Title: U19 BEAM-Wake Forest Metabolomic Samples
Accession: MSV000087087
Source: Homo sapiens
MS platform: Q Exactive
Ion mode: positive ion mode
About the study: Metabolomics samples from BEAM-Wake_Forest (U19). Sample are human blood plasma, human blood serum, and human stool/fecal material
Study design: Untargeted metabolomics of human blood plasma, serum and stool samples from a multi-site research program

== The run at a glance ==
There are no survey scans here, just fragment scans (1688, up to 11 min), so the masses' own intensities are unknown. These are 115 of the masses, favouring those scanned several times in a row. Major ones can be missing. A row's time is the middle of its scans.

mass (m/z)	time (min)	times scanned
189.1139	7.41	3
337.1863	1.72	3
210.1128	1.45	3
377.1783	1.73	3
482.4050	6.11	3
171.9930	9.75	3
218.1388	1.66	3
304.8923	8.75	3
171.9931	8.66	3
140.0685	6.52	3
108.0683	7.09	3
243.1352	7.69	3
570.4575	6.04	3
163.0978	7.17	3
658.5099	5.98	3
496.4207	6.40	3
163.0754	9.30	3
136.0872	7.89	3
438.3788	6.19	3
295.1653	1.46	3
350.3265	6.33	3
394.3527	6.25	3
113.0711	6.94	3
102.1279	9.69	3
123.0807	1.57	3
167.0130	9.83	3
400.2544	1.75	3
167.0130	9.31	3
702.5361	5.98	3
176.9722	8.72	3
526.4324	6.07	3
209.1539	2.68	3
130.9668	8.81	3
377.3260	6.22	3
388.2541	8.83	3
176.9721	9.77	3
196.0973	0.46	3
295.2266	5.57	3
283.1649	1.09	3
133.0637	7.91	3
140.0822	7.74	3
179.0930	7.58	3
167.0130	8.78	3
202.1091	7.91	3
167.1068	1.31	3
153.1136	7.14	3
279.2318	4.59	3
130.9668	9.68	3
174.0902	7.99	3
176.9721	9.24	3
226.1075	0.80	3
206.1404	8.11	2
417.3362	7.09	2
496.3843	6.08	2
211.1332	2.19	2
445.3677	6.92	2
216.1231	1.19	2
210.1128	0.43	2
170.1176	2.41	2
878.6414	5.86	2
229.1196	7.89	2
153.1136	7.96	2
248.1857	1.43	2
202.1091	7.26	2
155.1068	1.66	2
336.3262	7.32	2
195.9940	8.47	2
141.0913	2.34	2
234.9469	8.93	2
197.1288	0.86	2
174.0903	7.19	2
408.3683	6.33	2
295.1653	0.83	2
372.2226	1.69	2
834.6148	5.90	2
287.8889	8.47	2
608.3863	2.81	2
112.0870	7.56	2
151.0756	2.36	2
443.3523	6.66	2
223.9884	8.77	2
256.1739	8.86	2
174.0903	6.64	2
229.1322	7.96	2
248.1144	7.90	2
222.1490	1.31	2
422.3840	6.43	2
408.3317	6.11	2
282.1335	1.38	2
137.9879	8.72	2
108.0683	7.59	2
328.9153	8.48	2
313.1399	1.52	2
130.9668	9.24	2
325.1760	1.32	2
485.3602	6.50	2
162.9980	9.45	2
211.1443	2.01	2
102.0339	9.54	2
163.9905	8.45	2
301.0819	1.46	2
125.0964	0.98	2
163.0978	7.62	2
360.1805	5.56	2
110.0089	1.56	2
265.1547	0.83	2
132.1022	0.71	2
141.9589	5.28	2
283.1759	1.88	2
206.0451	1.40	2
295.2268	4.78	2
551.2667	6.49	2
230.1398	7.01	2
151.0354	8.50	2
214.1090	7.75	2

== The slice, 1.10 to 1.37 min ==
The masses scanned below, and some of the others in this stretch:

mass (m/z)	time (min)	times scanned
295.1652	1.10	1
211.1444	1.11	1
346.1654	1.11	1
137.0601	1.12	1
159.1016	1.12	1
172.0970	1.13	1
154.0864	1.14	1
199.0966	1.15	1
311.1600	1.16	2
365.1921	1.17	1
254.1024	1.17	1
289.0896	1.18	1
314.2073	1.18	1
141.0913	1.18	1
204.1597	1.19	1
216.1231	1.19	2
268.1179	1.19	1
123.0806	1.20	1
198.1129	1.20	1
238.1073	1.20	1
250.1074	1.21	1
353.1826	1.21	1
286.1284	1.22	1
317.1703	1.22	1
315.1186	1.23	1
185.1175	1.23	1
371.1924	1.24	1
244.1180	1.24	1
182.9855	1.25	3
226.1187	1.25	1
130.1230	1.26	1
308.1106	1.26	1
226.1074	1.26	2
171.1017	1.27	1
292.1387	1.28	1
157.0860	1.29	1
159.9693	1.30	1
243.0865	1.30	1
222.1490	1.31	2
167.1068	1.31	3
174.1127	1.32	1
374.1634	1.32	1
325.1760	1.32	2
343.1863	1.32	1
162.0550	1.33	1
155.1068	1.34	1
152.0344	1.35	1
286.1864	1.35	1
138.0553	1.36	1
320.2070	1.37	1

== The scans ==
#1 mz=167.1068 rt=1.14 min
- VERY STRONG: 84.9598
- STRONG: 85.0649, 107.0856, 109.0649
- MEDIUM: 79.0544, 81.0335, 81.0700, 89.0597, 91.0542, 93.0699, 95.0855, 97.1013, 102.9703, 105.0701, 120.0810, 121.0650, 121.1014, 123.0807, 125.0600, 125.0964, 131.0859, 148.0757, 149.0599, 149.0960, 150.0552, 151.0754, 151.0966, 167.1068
Likely formula C10H14O2 ([M+H]+, ion C10H15O2+). (p = 0.81).
Fragment ions:
- 79.0544 = C6H7+ loss of C4H8O2
- 81.0335 = C5H5O+ loss of C5H10O
- 81.0700 = C6H9+ loss of C4H6O2
- 85.0649 = C5H9O+ loss of C5H6O
- 91.0542 = C7H7+ loss of C3H8O2
- 93.0699 = C7H9+ loss of C3H6O2
- 95.0855 = C7H11+ loss of C3H4O2
- 97.1013 = C7H13+ loss of C3H2O2
- 105.0701 = C8H9+ loss of C2H6O2
- 107.0856 = C8H11+ loss of C2H4O2
- 109.0649 = C7H9O+ loss of C3H6O
- 121.0650 = C8H9O+ loss of C2H6O
- 121.1014 = C9H13+ loss of CH2O2
- 123.0807 = C8H11O+ loss of C2H4O
- 125.0600 = C7H9O2+ loss of C3H6
- 125.0964 = C8H13O+ loss of C2H2O
- 131.0859 = C10H11+ loss of 2 H2O
- 149.0960 = C10H13O+ loss of H2O
- 151.0754 = C9H11O2+ loss of CH4
- 167.1068 = precursor

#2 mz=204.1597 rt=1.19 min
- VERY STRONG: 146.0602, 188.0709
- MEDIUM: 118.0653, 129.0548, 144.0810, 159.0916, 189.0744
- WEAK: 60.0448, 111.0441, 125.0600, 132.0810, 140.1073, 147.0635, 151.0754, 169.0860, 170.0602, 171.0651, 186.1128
Ion formula probably C10H22NO3+. The call may need more than this one scan. Much of the strong signal is not assigned to this ion.

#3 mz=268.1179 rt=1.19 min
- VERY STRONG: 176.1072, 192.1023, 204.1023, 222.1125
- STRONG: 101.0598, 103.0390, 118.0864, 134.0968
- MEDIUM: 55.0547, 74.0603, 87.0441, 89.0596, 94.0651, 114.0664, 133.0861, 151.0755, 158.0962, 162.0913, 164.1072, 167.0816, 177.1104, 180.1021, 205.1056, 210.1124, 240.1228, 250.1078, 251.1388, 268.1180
Composition C13H18NO5+; not identified further. (p = 0.99).
Fragment ions:
- 55.0547 = C4H7+
- 74.0603 = C3H8NO+ loss of C10H10O4
- 87.0441 = C4H7O2+ loss of C9H11NO3
- 89.0596 = C4H9O2+ loss of C9H9NO3
- 94.0651 = C6H8N+ loss of C7H10O5
- 101.0598 = C5H9O2+ loss of C8H9NO3
- 103.0390 = C4H7O3+ loss of C9H11NO2
- 118.0864 = C5H12NO2+ loss of C8H6O3
- 133.0861 = C6H13O3+ loss of C7H5NO2
- 134.0968 = C9H12N+ loss of C4H6O5
- 151.0755 = C9H11O2+ loss of C4H7NO3
- 158.0962 = C11H12N+ loss of C2H6O5
- 162.0913 = C10H12NO+ loss of C3H6O4
- 164.1072 = C10H14NO+ loss of C3H4O4
- 176.1072 = C11H14NO+ loss of C2H4O4
- 180.1021 = C10H14NO2+ loss of C3H4O3
- 192.1023 = C11H14NO2+ loss of C2H4O3
- 204.1023 = C12H14NO2+ loss of CH2O2 + H2O
- 210.1124 = C11H16NO3+ loss of C2H2O2
- 222.1125 = C12H16NO3+ loss of CH2O2
- 240.1228 = C12H18NO4+ loss of CO
- 250.1078 = C13H16NO4+ loss of H2O
- 268.1180 = precursor

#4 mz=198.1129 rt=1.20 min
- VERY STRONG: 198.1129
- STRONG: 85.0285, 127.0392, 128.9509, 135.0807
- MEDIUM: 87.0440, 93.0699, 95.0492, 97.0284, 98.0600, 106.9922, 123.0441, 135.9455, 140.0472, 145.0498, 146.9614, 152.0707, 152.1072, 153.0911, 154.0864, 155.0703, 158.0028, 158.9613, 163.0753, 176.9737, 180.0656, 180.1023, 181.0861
Losses from the precursor: NH3 to 181.0861, H2O to 180.1023, CH3NO to 153.0911, CH2O2 to 152.1072. Fragments with one fitting formula: 155.0703 C8H11O3+, 154.0864 C8H12NO2+, 152.1072 C9H14NO+, 152.0707 C8H10NO2+, 135.0807 C9H11O+, 127.0392 C6H7O3+, 123.0441 C7H7O2+, 98.0600 C5H8NO+, 97.0284 C5H5O2+, 95.0492 C6H7O+, 93.0699 C7H9+, 87.0440 C4H7O2+, 85.0285 C4H5O2+. No formula scored well. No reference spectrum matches.

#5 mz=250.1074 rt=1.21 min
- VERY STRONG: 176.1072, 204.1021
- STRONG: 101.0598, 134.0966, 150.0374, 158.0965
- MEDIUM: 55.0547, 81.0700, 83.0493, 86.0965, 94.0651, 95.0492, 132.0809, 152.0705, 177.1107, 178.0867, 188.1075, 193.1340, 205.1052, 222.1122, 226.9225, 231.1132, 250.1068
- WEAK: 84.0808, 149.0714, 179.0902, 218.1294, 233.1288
Composition C13H16NO4+; not identified further. (p = 1.00).
Fragment ions:
- 55.0547 = C4H7+ loss of C9H9NO4
- 81.0700 = C6H9+ loss of C7H7NO4
- 83.0493 = C5H7O+ loss of C8H9NO3
- 84.0808 = C5H10N+ loss of C8H6O4
- 86.0965 = C5H12N+ loss of C8H4O4
- 94.0651 = C6H8N+ loss of C7H8O4
- 95.0492 = C6H7O+ loss of C7H9NO3
- 101.0598 = C5H9O2+ loss of C8H7NO2
- 132.0809 = C9H10N+ loss of C4H6O4
- 134.0966 = C9H12N+ loss of C4H4O4
- 152.0705 = C8H10NO2+ loss of C5H6O2
- 158.0965 = C11H12N+ loss of C2H4O4
- 176.1072 = C11H14NO+ loss of C2H2O3
- 178.0867 = C10H12NO2+ loss of C3H4O2
- 188.1075 = C12H14NO+ loss of CH2O3
- 204.1021 = C12H14NO2+ loss of CH2O2
- 222.1122 = C12H16NO3+ loss of CO
- 250.1068 = precursor

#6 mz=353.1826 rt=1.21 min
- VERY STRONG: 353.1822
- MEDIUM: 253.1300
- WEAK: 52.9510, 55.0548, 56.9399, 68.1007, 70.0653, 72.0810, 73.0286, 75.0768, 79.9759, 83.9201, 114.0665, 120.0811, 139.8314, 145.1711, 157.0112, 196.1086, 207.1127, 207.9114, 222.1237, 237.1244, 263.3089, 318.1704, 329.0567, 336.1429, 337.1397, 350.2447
Ion formula probably C16H25N4O5+. This ion alone may not settle the call. (p = 0.54).
Fragment ions:
- 55.0548 = C4H7+
- 70.0653 = C4H8N+
- 72.0810 = C4H10N+
- 73.0286 = C3H5O2+
- 114.0665 = C4H8N3O+
- 120.0811 = C8H10N+
- 157.0112 = C4H3N3O4+•
- 196.1086 = C9H14N3O2+ loss of C7H11NO3
- 207.1127 = C11H15N2O2+ loss of C5H10N2O3
- 222.1237 = C11H16N3O2+ loss of C5H9NO3
- 237.1244 = C12H17N2O3+ loss of C4H8N2O2
- 253.1300 = C11H17N4O3+ loss of C5H8O2
- 353.1822 = precursor

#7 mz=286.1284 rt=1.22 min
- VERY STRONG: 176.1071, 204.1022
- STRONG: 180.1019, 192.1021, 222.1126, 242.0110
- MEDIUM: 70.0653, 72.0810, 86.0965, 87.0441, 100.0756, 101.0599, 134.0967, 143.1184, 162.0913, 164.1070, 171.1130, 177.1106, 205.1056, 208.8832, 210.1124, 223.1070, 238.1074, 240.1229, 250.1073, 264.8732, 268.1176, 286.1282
Likely formula C13H19NO6 ([M+H]+, ion C13H20NO6+). (p = 0.92).
Fragment ions:
- 70.0653 = C4H8N+
- 72.0810 = C4H10N+
- 86.0965 = C5H12N+
- 87.0441 = C4H7O2+ loss of C9H13NO4
- 100.0756 = C5H10NO+ loss of C8H10O5
- 101.0599 = C5H9O2+ loss of C8H11NO4
- 134.0967 = C9H12N+ loss of C4H8O6
- 162.0913 = C10H12NO+ loss of C3H8O5
- 164.1070 = C10H14NO+ loss of C3H6O5
- 176.1071 = C11H14NO+ loss of C2H6O5
- 180.1019 = C10H14NO2+ loss of C3H6O4
- 192.1021 = C11H14NO2+ loss of C2H6O4
- 204.1022 = C12H14NO2+
- 210.1124 = C11H16NO3+ loss of C2H4O3
- 222.1126 = C12H16NO3+ loss of CH2O2 + H2O
- 238.1074 = C12H16NO4+ loss of CH4O2
- 240.1229 = C12H18NO4+ loss of CH2O2
- 250.1073 = C13H16NO4+ loss of 2 H2O
- 268.1176 = C13H18NO5+ loss of H2O
- 286.1282 = precursor

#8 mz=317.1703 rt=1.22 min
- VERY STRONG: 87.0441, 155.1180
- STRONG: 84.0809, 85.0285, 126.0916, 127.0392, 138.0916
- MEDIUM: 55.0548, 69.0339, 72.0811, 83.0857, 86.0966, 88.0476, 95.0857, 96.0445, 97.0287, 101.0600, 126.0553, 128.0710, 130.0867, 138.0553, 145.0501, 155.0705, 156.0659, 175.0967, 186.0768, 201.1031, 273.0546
Likely formula C14H24N2O6 ([M+H]+, ion C14H25N2O6+). (p = 0.78).
Fragment ions:
- 55.0548 = C4H7+
- 69.0339 = C4H5O+
- 72.0811 = C4H10N+
- 83.0857 = C6H11+
- 84.0809 = C5H10N+
- 85.0285 = C4H5O2+
- 86.0966 = C5H12N+
- 87.0441 = C4H7O2+
- 95.0857 = C7H11+
- 96.0445 = C5H6NO+
- 97.0287 = C5H5O2+
- 101.0600 = C5H9O2+
- 126.0553 = C6H8NO2+ loss of C8H17NO4
- 126.0916 = C7H12NO+ loss of C7H13NO5
- 127.0392 = C6H7O3+ loss of C8H18N2O3
- 128.0710 = C6H10NO2+ loss of C8H15NO4
- 130.0867 = C6H12NO2+ loss of C8H13NO4
- 138.0553 = C7H8NO2+ loss of C7H17NO4
- 138.0916 = C8H12NO+ loss of C6H13NO5
- 145.0501 = C6H9O4+ loss of C8H16N2O2
- 155.0705 = C8H11O3+ loss of C6H14N2O3
- 155.1180 = C8H15N2O+ loss of C6H10O5
- 156.0659 = C7H10NO3+ loss of C7H15NO3
- 175.0967 = C8H15O4+ loss of C6H10N2O2
- 186.0768 = C8H12NO4+ loss of C6H13NO2
- 201.1031 = C12H13N2O+

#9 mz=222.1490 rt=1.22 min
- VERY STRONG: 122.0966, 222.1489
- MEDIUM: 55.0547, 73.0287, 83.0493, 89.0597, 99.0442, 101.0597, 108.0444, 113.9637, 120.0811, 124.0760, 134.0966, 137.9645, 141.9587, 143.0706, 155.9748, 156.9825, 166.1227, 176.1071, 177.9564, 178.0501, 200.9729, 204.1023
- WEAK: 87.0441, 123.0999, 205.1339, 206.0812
Ion formula probably C13H20NO2+. (p = 0.77).
Fragment ions:
- 55.0547 = C4H7+ loss of C9H13NO2
- 73.0287 = C3H5O2+ loss of C10H15N
- 83.0493 = C5H7O+ loss of C8H13NO
- 87.0441 = C4H7O2+ loss of C9H13N
- 99.0442 = C5H7O2+ loss of C8H13N
- 101.0597 = C5H9O2+ loss of C8H11N
- 108.0444 = C6H6NO+ loss of C7H14O
- 120.0811 = C8H10N+ loss of C5H10O2
- 122.0966 = C8H12N+ loss of C5H8O2
- 124.0760 = C7H10NO+ loss of C6H10O
- 134.0966 = C9H12N+ loss of C4H8O2
- 166.1227 = C10H16NO+ loss of C3H4O
- 176.1071 = C11H14NO+ loss of C2H6O
- 222.1489 = precursor

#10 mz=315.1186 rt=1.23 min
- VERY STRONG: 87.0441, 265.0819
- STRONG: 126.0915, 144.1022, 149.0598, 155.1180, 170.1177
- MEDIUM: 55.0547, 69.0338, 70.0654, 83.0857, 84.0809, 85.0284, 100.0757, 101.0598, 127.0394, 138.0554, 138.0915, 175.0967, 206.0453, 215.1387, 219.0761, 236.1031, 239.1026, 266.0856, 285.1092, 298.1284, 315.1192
C13H19N2O7+ fits the precursor's mass; [M+H]+ of C13H18N2O7. Structure not assigned.
Fragment ions:
- 55.0547 = C4H7+
- 69.0338 = C4H5O+
- 70.0654 = C4H8N+
- 83.0857 = C6H11+
- 84.0809 = C5H10N+
- 85.0284 = C4H5O2+
- 87.0441 = C4H7O2+
- 100.0757 = C5H10NO+
- 101.0598 = C5H9O2+
- 126.0915 = C7H12NO+ loss of C6H7NO6
- 127.0394 = C6H7O3+ loss of C7H12N2O4
- 138.0554 = C7H8NO2+ loss of C6H11NO5
- 138.0915 = C8H12NO+ loss of C5H7NO6
- 144.1022 = C7H14NO2+ loss of C6H5NO5
- 149.0598 = C9H9O2+ loss of C4H10N2O5
- 155.1180 = C8H15N2O+ loss of C5H4O6
- 170.1177 = C9H16NO2+ loss of C4H3NO5
- 175.0967 = C8H15O4+ loss of C5H4N2O3
- 206.0453 = C10H8NO4+
- 215.1387 = C10H19N2O3+ loss of C3O4
- 219.0761 = C11H11N2O3+
- 239.1026 = C11H15N2O4+ loss of C2H4O3
- 265.0819 = C12H13N2O5+
- 285.1092 = C12H17N2O6+ loss of CH2O
- 315.1192 = precursor

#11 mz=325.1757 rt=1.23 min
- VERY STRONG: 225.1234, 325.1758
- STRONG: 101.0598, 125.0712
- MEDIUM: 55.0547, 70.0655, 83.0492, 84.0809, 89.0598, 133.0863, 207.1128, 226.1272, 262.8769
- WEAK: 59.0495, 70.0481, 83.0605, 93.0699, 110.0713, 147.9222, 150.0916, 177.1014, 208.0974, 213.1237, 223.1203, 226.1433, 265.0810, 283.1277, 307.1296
Likely formula C16H24N2O5 ([M+H]+, ion C16H25N2O5+). This scan alone may not settle the call. (p = 0.78).
Fragment ions:
- 55.0547 = C4H7+
- 59.0495 = C3H7O+
- 70.0655 = C4H8N+
- 83.0492 = C5H7O+
- 83.0605 = C4H7N2+
- 84.0809 = C5H10N+
- 89.0598 = C4H9O2+
- 93.0699 = C7H9+
- 101.0598 = C5H9O2+
- 125.0712 = C6H9N2O+
- 133.0863 = C6H13O3+ loss of C10H12N2O2
- 150.0916 = C9H12NO+ loss of C7H13NO4
- 207.1128 = C11H15N2O2+ loss of C5H10O3
- 208.0974 = C11H14NO3+ loss of C5H11NO2
- 213.1237 = C10H17N2O3+ loss of C6H8O2
- 225.1234 = C11H17N2O3+ loss of C5H8O2
- 226.1433 = C12H20NO3+ loss of C4H5NO2
- 325.1758 = precursor

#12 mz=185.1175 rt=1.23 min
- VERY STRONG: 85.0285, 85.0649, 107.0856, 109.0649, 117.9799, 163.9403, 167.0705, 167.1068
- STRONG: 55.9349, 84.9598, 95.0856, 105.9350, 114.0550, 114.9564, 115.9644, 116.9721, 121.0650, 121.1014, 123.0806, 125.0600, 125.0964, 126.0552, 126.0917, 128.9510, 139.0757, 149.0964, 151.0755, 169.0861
Likely formula C10H16O3 ([M+H]+, ion C10H17O3+). (p = 0.86).
Fragment ions:
- 85.0285 = C4H5O2+ loss of C6H12O
- 85.0649 = C5H9O+ loss of C5H8O2
- 95.0856 = C7H11+ loss of C3H6O3
- 107.0856 = C8H11+ loss of C2H6O3
- 109.0649 = C7H9O+ loss of C3H8O2
- 121.0650 = C8H9O+
- 121.1014 = C9H13+ loss of CH2O2 + H2O
- 123.0806 = C8H11O+ loss of C2H6O2
- 125.0600 = C7H9O2+ loss of C3H8O
- 125.0964 = C8H13O+ loss of C2H4O2
- 139.0757 = C8H11O2+ loss of C2H6O
- 149.0964 = C10H13O+ loss of 2 H2O
- 151.0755 = C9H11O2+
- 167.1068 = C10H15O2+ loss of H2O
- 169.0861 = C9H13O3+ loss of CH4

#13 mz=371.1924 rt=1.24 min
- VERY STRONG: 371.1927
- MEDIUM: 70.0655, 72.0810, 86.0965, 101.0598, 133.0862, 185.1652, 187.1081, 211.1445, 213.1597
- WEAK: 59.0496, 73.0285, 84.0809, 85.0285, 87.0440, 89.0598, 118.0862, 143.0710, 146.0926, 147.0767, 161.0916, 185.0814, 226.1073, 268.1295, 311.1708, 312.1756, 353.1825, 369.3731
Ion formula probably C16H27N4O6+. (p = 0.83).
Fragment ions:
- 59.0496 = C3H7O+
- 70.0655 = C4H8N+
- 72.0810 = C4H10N+
- 73.0285 = C3H5O2+
- 84.0809 = C5H10N+
- 85.0285 = C4H5O2+
- 86.0965 = C5H12N+
- 87.0440 = C4H7O2+
- 89.0598 = C4H9O2+
- 101.0598 = C5H9O2+
- 118.0862 = C5H12NO2+
- 133.0862 = C6H13O3+
- 143.0710 = C7H11O3+
- 146.0926 = C5H12N3O2+
- 147.0767 = C5H11N2O3+
- 161.0916 = C6H13N2O3+
- 185.0814 = C9H13O4+ loss of C7H14N4O2
- 185.1652 = C10H21N2O+ loss of C6H6N2O5
- 187.1081 = C8H15N2O3+ loss of C8H12N2O3
- 211.1445 = C11H19N2O2+ loss of C5H8N2O4
- 213.1597 = C11H21N2O2+ loss of C5H6N2O4
- 226.1073 = C11H16NO4+ loss of C5H11N3O2
- 268.1295 = C12H18N3O4+ loss of C4H9NO2
- 311.1708 = C14H23N4O4+ loss of C2H4O2
- 353.1825 = C16H25N4O5+ loss of H2O
- 371.1927 = precursor

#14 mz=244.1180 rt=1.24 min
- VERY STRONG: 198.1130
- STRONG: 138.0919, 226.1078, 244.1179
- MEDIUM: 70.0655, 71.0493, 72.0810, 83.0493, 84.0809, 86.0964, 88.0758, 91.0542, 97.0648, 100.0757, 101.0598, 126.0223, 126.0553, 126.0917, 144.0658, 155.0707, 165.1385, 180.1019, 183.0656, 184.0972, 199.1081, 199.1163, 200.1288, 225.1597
Composition C11H18NO5+; not identified further. (p = 1.00).
Fragment ions:
- 70.0655 = C4H8N+ loss of C7H10O5
- 71.0493 = C4H7O+ loss of C7H11NO4
- 72.0810 = C4H10N+ loss of C7H8O5
- 83.0493 = C5H7O+ loss of C6H11NO4
- 84.0809 = C5H10N+ loss of C6H8O5
- 86.0964 = C5H12N+ loss of C6H6O5
- 88.0758 = C4H10NO+ loss of C7H8O4
- 91.0542 = C7H7+ loss of C4H11NO5
- 97.0648 = C6H9O+ loss of C5H9NO4
- 100.0757 = C5H10NO+ loss of C6H8O4
- 101.0598 = C5H9O2+ loss of C6H9NO3
- 126.0553 = C6H8NO2+ loss of C5H10O3
- 126.0917 = C7H12NO+ loss of C4H6O4
- 138.0919 = C8H12NO+ loss of C3H6O4
- 144.0658 = C6H10NO3+ loss of C5H8O2
- 155.0707 = C8H11O3+ loss of C3H7NO2
- 180.1019 = C10H14NO2+ loss of CH2O2 + H2O
- 183.0656 = C9H11O4+ loss of C2H7NO
- 184.0972 = C9H14NO3+ loss of C2H4O2
- 198.1130 = C10H16NO3+ loss of CH2O2
- 200.1288 = C10H18NO3+ loss of CO2
- 226.1078 = C11H16NO4+ loss of H2O
- 244.1179 = precursor

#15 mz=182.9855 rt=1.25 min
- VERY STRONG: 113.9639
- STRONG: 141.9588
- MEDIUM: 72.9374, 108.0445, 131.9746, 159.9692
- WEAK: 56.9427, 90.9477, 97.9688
Likely inorganic or metal-containing ion. (p = 0.80)

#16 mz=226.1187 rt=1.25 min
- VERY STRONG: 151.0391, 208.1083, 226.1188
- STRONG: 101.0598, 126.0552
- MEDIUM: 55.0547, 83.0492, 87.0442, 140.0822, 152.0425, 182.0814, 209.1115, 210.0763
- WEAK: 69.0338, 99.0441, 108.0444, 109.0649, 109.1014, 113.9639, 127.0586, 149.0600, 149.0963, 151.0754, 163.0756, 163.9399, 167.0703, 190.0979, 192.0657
Likely formula C10H15N3O3 ([M+H]+, ion C10H16N3O3+). (p = 0.90).
Fragment ions:
- 55.0547 = C4H7+ loss of C6H9N3O3
- 83.0492 = C5H7O+ loss of C5H9N3O2
- 87.0442 = C4H7O2+ loss of C6H9N3O
- 101.0598 = C5H9O2+ loss of C5H7N3O
- 126.0552 = C6H8NO2+ loss of C4H8N2O
- 140.0822 = C6H10N3O+ loss of C4H6O2
- 149.0600 = C9H9O2+ loss of CH7N3O
- 151.0391 = C8H7O3+ loss of C2H9N3
- 182.0814 = C9H12NO3+ loss of CH4N2
- 208.1083 = C10H14N3O2+ loss of H2O
- 226.1188 = precursor

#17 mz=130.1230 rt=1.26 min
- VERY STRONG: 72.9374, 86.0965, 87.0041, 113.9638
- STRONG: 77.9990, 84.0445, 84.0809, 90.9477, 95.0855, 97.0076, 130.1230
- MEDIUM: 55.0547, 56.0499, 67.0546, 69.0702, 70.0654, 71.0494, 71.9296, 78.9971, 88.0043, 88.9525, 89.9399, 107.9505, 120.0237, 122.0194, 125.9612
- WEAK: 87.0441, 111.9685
Ion formula probably C7H16NO+. Much of the strong signal is not assigned to this ion.

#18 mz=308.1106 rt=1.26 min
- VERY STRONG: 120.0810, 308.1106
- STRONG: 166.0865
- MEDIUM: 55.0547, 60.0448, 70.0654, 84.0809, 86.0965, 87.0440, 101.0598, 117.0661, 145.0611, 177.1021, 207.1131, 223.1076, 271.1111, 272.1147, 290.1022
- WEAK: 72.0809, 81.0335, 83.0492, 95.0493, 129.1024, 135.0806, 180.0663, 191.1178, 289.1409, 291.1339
Comes out with scan 7, and together they fit one molecule, C13H19NO6, as [M+H]+ there and [M+Na]+ here. So this ion is probably C13H19NNaO6+.
Fragment ions:
- 55.0547 = C4H7+
- 60.0448 = C2H6NO+
- 70.0654 = C4H8N+
- 72.0809 = C4H10N+
- 81.0335 = C5H5O+
- 83.0492 = C5H7O+
- 84.0809 = C5H10N+
- 86.0965 = C5H12N+
- 87.0440 = C4H7O2+
- 95.0493 = C6H7O+
- 101.0598 = C5H9O2+
- 120.0810 = C8H10N+ loss of C5H9NaO6
- 135.0806 = C9H11O+ loss of C4H8NNaO5
- 166.0865 = C9H12NO2+ loss of C4H7NaO4
- 180.0663 = C9H10NO3+ loss of C4H9NaO3
- 308.1106 = precursor

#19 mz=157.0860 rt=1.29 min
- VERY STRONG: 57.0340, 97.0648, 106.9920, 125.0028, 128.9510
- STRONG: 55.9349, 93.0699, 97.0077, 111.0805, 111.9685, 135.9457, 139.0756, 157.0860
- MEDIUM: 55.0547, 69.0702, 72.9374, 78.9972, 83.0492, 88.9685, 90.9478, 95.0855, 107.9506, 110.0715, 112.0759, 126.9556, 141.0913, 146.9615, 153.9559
Likely formula C8H12O3 ([M+H]+, ion C8H13O3+). Much of the strong signal is not assigned to this ion.

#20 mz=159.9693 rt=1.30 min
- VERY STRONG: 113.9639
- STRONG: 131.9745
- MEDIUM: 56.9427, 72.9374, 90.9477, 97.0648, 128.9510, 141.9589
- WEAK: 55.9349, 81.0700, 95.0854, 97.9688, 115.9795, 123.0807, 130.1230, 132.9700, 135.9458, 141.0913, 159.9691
Likely inorganic or metal-containing ion. (p = 0.80)

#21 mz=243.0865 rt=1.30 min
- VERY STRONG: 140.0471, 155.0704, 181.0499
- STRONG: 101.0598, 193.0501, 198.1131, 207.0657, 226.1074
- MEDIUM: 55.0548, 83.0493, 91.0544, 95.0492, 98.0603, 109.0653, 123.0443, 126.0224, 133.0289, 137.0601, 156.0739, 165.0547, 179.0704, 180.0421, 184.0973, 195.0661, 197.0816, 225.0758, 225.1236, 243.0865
Tentatively 2,3-dihydroxy-1-(4-hydroxy-3,5-dimethoxyphenyl)propan-1-one, COc1cc(C(=O)C(O)CO)cc(OC)c1O or a related isomer (C11H14O6, [M+H]+). (p = 0.51).
Chance of each structure for C11H14O6 [M+H]+:
- 0.42 2,3-dihydroxy-1-(4-hydroxy-3,5-dimethoxyphenyl)propan-1-one, COc1cc(C(=O)C(O)CO)cc(OC)c1O
- 0.58 something else
Fragment ions:
- 55.0548 = C4H7+ loss of C7H8O6
- 83.0493 = C5H7O+ loss of C6H8O5
- 91.0544 = C7H7+ loss of C4H8O6
- 95.0492 = C6H7O+ loss of C5H8O5
- 101.0598 = C5H9O2+ loss of C6H6O4
- 109.0653 = C7H9O+ loss of C4H6O5
- 123.0443 = C7H7O2+ loss of C4H8O4
- 133.0289 = C8H5O2+
- 137.0601 = C8H9O2+ loss of C3H6O4
- 140.0471 = C7H8O3+•
- 155.0704 = C8H11O3+ loss of C3H4O3
- 165.0547 = C9H9O3+ loss of C2H6O3
- 179.0704 = C10H11O3+ loss of CH2O2 + H2O
- 180.0421 = C9H8O4+•
- 181.0499 = C9H9O4+ loss of C2H6O2
- 193.0501 = C10H9O4+
- 195.0661 = C10H11O4+ loss of CH4O2
- 197.0816 = C10H13O4+ loss of CH2O2
- 207.0657 = C11H11O4+ loss of 2 H2O
- 225.0758 = C11H13O5+ loss of H2O
- 243.0865 = precursor

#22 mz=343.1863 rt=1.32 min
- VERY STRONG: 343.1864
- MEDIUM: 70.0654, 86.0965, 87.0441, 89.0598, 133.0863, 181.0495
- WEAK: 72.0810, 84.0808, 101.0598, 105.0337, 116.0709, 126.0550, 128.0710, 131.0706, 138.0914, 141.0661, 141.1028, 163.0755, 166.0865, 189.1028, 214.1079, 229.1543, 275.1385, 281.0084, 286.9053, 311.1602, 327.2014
Ion formula probably C16H27N2O6+. This scan alone may not settle the call. (p = 0.78).
Fragment ions:
- 70.0654 = C4H8N+
- 72.0810 = C4H10N+
- 84.0808 = C5H10N+
- 86.0965 = C5H12N+
- 87.0441 = C4H7O2+
- 89.0598 = C4H9O2+
- 101.0598 = C5H9O2+
- 105.0337 = C7H5O+
- 116.0709 = C5H10NO2+
- 126.0550 = C6H8NO2+
- 128.0710 = C6H10NO2+
- 131.0706 = C6H11O3+
- 133.0863 = C6H13O3+
- 138.0914 = C8H12NO+
- 141.0661 = C6H9N2O2+
- 141.1028 = C7H13N2O+
- 163.0755 = C10H11O2+ loss of C6H16N2O4
- 166.0865 = C9H12NO2+ loss of C7H15NO4
- 181.0495 = C9H9O4+ loss of C7H18N2O2
- 214.1079 = C10H16NO4+ loss of C6H11NO2
- 229.1543 = C11H21N2O3+ loss of C5H6O3
- 275.1385 = C15H19N2O3+
- 311.1602 = C15H23N2O5+ loss of CH4O
- 343.1864 = precursor

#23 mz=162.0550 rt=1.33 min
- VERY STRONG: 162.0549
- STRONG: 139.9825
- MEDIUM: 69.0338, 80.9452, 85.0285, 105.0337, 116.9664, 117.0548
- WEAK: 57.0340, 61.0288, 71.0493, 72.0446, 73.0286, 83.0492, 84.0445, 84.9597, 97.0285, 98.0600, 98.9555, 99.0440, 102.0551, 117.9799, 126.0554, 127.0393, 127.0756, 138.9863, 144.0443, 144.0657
Ion formula probably C9H8NO2+.

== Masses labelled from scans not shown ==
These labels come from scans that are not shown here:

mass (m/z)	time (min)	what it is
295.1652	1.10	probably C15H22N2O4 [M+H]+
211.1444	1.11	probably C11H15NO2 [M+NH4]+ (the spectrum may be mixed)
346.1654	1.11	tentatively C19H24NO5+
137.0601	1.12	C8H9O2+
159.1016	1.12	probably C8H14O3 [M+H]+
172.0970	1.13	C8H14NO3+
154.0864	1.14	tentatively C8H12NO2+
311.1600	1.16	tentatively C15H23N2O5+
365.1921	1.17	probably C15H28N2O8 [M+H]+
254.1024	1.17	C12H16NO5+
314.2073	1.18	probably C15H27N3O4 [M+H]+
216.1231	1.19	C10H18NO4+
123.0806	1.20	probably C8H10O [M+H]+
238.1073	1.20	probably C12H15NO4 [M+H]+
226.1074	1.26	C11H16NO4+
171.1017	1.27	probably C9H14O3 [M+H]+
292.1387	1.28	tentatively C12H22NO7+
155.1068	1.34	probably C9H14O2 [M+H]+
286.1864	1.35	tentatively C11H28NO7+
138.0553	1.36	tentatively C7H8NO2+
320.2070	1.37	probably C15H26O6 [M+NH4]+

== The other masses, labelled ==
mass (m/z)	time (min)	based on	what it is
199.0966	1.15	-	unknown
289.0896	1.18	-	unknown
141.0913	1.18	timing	probably [M+H-H2O]+ of the molecule that gives 159.1016 (C8H14O3)
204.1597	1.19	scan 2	tentatively C10H22NO3+ (the spectrum may be mixed)
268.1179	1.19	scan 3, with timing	probably [M+H-H2O]+ of the molecule that gives 286.1284 (C13H19NO6)
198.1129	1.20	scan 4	unknown
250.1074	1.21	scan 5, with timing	probably [M+H-2H2O]+ of the molecule that gives 286.1284 (C13H19NO6)
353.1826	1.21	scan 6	tentatively C16H25N4O5+
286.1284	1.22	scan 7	probably C13H19NO6 [M+H]+
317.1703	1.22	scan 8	probably C14H24N2O6 [M+H]+
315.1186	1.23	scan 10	probably C13H18N2O7 [M+H]+
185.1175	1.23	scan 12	probably C10H16O3 [M+H]+
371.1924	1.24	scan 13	tentatively C16H27N4O6+
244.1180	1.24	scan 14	C11H18NO5+
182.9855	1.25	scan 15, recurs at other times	probably an inorganic or metal-containing ion (perhaps background, or a peak's tail)
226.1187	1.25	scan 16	probably C10H15N3O3 [M+H]+
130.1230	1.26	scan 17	tentatively C7H16NO+ (the spectrum may be mixed)
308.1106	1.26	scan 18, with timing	probably [M+Na]+ of the molecule that gives 286.1284 (C13H19NO6)
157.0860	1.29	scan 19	probably C8H12O3 [M+H]+ (the spectrum may be mixed)
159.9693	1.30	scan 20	probably an inorganic or metal-containing ion
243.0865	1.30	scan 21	tentatively 2,3-dihydroxy-1-(4-hydroxy-3,5-dimethoxyphenyl)propan-1-one or an isomer, C11H14O6 [M+H]+
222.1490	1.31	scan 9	tentatively C13H20NO2+
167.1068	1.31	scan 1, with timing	probably [M+H-H2O]+ of the molecule that gives 185.1175 (C10H16O3)
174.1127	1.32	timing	probably [M+NH4]+ of the molecule that gives 157.0860 (C8H12O3)
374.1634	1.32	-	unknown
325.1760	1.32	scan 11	probably C16H24N2O5 [M+H]+
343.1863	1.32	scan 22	tentatively C16H27N2O6+
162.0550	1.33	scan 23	tentatively C9H8NO2+
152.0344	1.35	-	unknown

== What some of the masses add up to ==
- At 1.12 min, 2 masses probably come from one molecule, C8H14O3: 159.1016 [M+H]+ and 141.0913 [M+H-H2O]+.
- At 1.22 min, 4 masses probably come from one molecule, C13H19NO6: 286.1284 [M+H]+, 308.1106 [M+Na]+, 268.1179 [M+H-H2O]+ and 250.1074 [M+H-2H2O]+.
- At 1.23 min, 2 masses probably come from one molecule, C10H16O3: 185.1175 [M+H]+ and 167.1068 [M+H-H2O]+.
- At 1.29 min, 2 masses probably come from one molecule, C8H12O3: 157.0860 [M+H]+ and 174.1127 [M+NH4]+.